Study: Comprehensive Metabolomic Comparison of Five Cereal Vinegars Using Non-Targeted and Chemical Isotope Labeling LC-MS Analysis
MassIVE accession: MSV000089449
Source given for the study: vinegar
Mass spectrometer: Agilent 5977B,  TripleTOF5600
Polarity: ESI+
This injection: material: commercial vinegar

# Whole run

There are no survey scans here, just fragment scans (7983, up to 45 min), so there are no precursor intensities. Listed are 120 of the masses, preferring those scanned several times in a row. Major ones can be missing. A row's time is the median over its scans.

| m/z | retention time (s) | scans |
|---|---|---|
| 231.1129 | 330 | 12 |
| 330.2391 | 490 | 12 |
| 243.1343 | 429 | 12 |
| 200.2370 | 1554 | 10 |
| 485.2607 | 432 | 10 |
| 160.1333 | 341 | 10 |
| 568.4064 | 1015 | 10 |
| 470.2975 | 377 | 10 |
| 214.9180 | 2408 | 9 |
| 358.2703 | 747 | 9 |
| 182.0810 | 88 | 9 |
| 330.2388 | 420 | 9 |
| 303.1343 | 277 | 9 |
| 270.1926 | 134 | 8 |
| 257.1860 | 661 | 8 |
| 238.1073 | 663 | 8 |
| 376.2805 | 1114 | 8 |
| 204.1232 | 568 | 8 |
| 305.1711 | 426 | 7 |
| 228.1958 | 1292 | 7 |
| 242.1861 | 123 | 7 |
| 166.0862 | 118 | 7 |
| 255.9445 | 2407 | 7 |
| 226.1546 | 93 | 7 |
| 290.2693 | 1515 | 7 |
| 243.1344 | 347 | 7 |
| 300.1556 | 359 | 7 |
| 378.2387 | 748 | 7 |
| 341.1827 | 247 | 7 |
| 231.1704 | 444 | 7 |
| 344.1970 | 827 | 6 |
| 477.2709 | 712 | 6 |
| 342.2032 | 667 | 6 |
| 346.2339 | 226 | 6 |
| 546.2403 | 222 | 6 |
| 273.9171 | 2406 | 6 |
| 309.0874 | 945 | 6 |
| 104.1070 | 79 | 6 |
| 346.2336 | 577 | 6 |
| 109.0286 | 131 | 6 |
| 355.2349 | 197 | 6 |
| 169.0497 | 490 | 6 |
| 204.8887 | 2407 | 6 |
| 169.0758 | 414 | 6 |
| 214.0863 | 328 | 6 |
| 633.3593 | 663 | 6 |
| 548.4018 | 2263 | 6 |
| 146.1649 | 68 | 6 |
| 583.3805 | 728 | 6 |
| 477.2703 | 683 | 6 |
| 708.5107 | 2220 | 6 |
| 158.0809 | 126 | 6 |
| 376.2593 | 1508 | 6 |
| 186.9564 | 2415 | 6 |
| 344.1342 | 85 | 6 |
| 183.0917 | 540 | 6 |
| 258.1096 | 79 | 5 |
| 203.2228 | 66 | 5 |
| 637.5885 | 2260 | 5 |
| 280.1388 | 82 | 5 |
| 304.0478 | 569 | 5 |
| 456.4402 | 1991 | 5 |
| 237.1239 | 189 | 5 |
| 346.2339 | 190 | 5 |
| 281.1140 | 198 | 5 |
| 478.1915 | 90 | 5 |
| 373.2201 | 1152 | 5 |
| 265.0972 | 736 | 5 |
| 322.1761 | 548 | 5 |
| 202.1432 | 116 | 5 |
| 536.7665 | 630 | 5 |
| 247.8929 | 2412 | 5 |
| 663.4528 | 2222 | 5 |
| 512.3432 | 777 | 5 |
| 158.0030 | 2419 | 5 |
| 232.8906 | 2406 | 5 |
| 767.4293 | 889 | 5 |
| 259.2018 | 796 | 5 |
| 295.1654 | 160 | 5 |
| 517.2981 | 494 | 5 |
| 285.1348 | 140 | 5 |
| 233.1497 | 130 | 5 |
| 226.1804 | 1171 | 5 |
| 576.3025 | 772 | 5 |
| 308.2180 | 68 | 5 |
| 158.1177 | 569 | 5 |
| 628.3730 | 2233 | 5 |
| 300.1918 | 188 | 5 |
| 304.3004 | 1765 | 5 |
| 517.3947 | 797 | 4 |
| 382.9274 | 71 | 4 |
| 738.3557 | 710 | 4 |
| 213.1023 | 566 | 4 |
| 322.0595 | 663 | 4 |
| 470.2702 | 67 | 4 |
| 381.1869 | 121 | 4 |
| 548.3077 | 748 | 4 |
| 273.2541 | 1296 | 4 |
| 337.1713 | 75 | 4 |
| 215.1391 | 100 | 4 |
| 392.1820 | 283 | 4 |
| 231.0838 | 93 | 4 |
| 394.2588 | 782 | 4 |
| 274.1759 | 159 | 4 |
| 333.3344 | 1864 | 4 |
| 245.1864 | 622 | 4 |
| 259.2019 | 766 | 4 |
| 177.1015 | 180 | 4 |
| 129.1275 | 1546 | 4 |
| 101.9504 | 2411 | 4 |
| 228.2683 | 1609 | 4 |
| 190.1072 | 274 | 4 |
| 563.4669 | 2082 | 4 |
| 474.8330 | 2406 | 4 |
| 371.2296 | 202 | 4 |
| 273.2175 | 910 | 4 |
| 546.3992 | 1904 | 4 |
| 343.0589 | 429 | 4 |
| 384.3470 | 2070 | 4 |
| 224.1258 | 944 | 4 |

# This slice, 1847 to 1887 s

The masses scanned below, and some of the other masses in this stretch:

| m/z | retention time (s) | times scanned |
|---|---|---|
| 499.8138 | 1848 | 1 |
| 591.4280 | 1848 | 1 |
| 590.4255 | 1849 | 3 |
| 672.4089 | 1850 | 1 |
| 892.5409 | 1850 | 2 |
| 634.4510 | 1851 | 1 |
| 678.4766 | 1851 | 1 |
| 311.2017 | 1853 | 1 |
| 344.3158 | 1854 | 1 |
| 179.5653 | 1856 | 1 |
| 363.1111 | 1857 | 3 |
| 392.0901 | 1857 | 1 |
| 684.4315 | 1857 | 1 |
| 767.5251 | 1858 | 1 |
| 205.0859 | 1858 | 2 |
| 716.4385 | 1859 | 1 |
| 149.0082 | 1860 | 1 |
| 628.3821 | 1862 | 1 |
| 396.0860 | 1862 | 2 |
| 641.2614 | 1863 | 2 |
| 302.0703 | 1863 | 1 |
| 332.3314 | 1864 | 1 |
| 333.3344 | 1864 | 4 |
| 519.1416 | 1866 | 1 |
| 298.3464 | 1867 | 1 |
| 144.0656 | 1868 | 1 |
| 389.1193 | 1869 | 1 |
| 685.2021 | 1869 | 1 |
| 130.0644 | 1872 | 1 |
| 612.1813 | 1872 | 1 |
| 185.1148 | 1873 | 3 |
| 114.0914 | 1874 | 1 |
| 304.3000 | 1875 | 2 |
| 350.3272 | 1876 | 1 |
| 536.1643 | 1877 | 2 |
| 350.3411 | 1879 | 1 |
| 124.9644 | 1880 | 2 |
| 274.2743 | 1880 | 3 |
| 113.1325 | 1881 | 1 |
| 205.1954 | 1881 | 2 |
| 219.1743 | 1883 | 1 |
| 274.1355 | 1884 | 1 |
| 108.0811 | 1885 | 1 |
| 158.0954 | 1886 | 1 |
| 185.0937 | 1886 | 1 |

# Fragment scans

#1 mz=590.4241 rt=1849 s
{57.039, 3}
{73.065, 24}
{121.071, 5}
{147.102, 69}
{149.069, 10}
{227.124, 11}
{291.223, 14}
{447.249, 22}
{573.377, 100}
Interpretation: Ion formula C31H60NO9+; adduct and structure open. A better scan would help confirm this.

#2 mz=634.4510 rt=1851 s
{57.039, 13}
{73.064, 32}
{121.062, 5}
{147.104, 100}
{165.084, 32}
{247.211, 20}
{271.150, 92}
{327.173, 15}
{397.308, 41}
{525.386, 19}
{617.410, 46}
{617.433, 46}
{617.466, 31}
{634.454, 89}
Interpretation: Ion formula C33H64NO10+; adduct and structure open. A better scan would help confirm this. (p = 0.94).
Peak formulas, by exact mass: 73.064 C4H9O+; 271.150 C21H19+; 327.173 C24H23O+; 634.454 C33H64NO10+ (precursor)

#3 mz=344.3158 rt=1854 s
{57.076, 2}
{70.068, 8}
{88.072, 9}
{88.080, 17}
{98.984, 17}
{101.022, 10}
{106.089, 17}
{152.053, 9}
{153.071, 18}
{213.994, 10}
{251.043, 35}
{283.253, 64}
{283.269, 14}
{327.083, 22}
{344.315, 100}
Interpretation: Tentative composition C20H42NO3+. Much of the strong signal is not assigned to this ion.

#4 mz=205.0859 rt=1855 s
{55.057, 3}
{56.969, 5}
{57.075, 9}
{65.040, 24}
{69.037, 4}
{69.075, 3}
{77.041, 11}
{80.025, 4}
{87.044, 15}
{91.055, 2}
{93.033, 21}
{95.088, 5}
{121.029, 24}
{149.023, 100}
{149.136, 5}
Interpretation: Likely formula C12H12O3 ([M+H]+, ion C12H13O3+). (p = 1.00).
Peak formulas, by exact mass: 87.044 C4H7O2+; 93.033 C6H5O+; 121.029 C7H5O2+; 149.023 C8H5O3+

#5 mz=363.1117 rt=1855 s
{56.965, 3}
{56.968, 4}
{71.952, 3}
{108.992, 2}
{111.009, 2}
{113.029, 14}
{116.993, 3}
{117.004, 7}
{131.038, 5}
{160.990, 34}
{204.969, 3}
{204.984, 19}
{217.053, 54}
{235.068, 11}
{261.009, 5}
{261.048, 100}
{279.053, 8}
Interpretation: Reads as metal adduct ion. (p = 0.54)

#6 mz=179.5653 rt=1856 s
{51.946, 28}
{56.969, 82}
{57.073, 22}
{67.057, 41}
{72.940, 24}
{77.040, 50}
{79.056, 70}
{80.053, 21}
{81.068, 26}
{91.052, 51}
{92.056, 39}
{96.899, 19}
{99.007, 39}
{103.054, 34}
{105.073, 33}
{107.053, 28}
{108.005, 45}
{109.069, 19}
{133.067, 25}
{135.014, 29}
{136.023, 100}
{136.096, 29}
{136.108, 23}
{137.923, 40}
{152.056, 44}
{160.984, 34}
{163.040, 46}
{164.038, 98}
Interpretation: Not annotated.

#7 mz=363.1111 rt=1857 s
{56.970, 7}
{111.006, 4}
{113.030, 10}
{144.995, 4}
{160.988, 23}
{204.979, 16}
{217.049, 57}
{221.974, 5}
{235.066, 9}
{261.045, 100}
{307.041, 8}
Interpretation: Reads as metal adduct ion. (p = 0.54)

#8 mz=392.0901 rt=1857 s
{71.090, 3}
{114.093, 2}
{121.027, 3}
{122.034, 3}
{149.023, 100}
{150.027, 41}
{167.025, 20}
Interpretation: Formula candidates: C17H18N3O6S+, score 0.44.

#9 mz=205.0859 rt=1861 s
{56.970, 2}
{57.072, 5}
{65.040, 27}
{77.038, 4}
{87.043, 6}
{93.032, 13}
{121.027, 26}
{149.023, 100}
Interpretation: Tentatively Monobutyl phthalate, CCCCOC(=O)c1ccccc1C(=O)O (C12H14O4, [M+H-H2O]+). (p = 0.69).
Peak formulas, by exact mass: 65.040 C5H5+; 87.043 C4H7O2+; 149.023 C8H5O3+
Candidates for C12H14O4 [M+H-H2O]+, with the chance of each: Monobutyl phthalate, CCCCOC(=O)c1ccccc1C(=O)O: 0.69; other: 0.31

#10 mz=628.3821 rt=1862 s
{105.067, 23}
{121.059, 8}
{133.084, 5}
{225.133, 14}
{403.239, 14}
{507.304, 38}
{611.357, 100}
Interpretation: Neutral losses: NH3 to 611.357.

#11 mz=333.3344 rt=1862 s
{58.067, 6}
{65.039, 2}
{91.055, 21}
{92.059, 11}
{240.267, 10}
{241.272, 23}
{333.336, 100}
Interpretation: Ion formula C23H42N+; adduct and structure open. The selected precursor is its M+1 isotope peak.

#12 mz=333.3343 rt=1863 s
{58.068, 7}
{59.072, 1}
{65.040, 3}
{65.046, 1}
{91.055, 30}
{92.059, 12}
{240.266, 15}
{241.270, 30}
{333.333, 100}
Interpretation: Ion formula C23H42N+; adduct and structure open. The selected precursor is its M+1 isotope peak.

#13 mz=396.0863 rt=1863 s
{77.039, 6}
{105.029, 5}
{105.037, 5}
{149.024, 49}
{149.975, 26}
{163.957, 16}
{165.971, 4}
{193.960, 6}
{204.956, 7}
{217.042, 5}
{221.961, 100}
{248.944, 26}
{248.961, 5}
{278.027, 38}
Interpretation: Reads as inorganic or metal-containing ion. (p = 0.80)

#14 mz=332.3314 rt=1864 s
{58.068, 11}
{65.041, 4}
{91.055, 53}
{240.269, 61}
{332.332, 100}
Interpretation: Benzyl-dimethyl-tetradecylammonium, CCCCCCCCCCCCCC[N+](C)(C)Cc1ccccc1 or a close isomer (C23H42N, [M]+). (p = 0.96). Likely class: Benzene and substituted derivatives.
Peak formulas, by exact mass: 91.055 C7H7+; 240.269 C16H34N+; 332.332 C23H42N+ (precursor)

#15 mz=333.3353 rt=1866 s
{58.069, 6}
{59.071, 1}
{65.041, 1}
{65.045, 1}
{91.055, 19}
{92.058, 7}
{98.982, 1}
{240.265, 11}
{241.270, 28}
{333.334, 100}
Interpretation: Tentative composition C23H42N+. The selected precursor is its M+1 isotope peak.

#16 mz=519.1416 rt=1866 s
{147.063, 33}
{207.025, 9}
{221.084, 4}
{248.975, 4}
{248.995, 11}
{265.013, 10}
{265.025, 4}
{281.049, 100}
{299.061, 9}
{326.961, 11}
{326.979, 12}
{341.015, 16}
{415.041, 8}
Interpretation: Reads as siloxane background ion. (p = 0.95)

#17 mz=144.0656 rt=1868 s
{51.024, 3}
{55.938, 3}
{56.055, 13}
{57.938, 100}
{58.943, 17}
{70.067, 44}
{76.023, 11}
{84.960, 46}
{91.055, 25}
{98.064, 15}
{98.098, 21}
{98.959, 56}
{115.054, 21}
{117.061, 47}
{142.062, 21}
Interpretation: Tentative composition C6H10NO3+. The call may need more than this one scan. Much of the strong signal is not assigned to this ion.

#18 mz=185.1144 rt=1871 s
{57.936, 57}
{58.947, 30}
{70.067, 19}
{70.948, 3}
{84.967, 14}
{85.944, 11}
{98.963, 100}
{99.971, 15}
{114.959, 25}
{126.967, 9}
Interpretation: Reads as inorganic or metal-containing ion. (p = 0.80)

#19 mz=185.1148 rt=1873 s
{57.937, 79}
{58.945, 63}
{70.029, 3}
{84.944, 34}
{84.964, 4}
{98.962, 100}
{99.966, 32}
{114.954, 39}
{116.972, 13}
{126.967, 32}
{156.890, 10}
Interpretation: Reads as inorganic or metal-containing ion. (p = 0.80)

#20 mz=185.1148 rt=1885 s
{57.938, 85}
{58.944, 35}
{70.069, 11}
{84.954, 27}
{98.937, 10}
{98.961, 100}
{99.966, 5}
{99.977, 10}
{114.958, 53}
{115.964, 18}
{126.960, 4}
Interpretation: Reads as inorganic or metal-containing ion. (p = 0.80)

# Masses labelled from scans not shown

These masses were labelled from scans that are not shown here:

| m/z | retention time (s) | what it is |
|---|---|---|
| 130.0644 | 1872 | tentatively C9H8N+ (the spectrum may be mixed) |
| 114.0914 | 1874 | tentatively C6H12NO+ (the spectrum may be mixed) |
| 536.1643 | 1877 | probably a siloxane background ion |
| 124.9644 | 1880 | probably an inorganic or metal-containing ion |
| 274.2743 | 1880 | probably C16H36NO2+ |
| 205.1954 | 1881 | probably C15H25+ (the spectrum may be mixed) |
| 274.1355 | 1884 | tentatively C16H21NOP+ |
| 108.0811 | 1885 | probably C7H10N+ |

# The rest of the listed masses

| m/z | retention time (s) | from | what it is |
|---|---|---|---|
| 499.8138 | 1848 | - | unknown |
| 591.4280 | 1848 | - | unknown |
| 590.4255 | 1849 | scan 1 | probably C31H60NO9+, in a PEG-type series, so probably a contaminant |
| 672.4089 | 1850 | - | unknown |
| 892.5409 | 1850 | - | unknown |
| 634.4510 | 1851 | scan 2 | probably C33H64NO10+ |
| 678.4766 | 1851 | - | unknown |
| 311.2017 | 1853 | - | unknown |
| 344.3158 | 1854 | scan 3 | tentatively C20H42NO3+ (the spectrum may be mixed) |
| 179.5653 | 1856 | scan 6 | unknown |
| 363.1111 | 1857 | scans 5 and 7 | probably a metal adduct ion |
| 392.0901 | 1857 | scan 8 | unknown |
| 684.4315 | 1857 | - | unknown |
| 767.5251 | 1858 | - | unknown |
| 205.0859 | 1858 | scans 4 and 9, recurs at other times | tentatively Monobutyl phthalate, C12H14O4 [M+H-H2O]+, usually a lab contaminant (perhaps background, or a peak's tail) |
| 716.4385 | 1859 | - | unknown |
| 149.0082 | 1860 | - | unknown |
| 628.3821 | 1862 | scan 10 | unknown |
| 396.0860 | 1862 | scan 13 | probably an inorganic or metal-containing ion |
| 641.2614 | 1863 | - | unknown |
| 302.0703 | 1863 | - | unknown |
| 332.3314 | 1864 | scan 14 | Benzyl-dimethyl-tetradecylammonium or an isomer, C23H42N [M]+, usually a lab contaminant |
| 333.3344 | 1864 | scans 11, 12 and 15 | perhaps an isotope peak of C23H42N+ |
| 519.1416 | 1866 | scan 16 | probably a siloxane background ion |
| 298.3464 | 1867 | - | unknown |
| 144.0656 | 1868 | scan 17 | tentatively C6H10NO3+ (the spectrum may be mixed) |
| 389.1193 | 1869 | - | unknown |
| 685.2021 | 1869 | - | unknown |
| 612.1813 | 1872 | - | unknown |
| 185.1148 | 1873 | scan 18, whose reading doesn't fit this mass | unknown |
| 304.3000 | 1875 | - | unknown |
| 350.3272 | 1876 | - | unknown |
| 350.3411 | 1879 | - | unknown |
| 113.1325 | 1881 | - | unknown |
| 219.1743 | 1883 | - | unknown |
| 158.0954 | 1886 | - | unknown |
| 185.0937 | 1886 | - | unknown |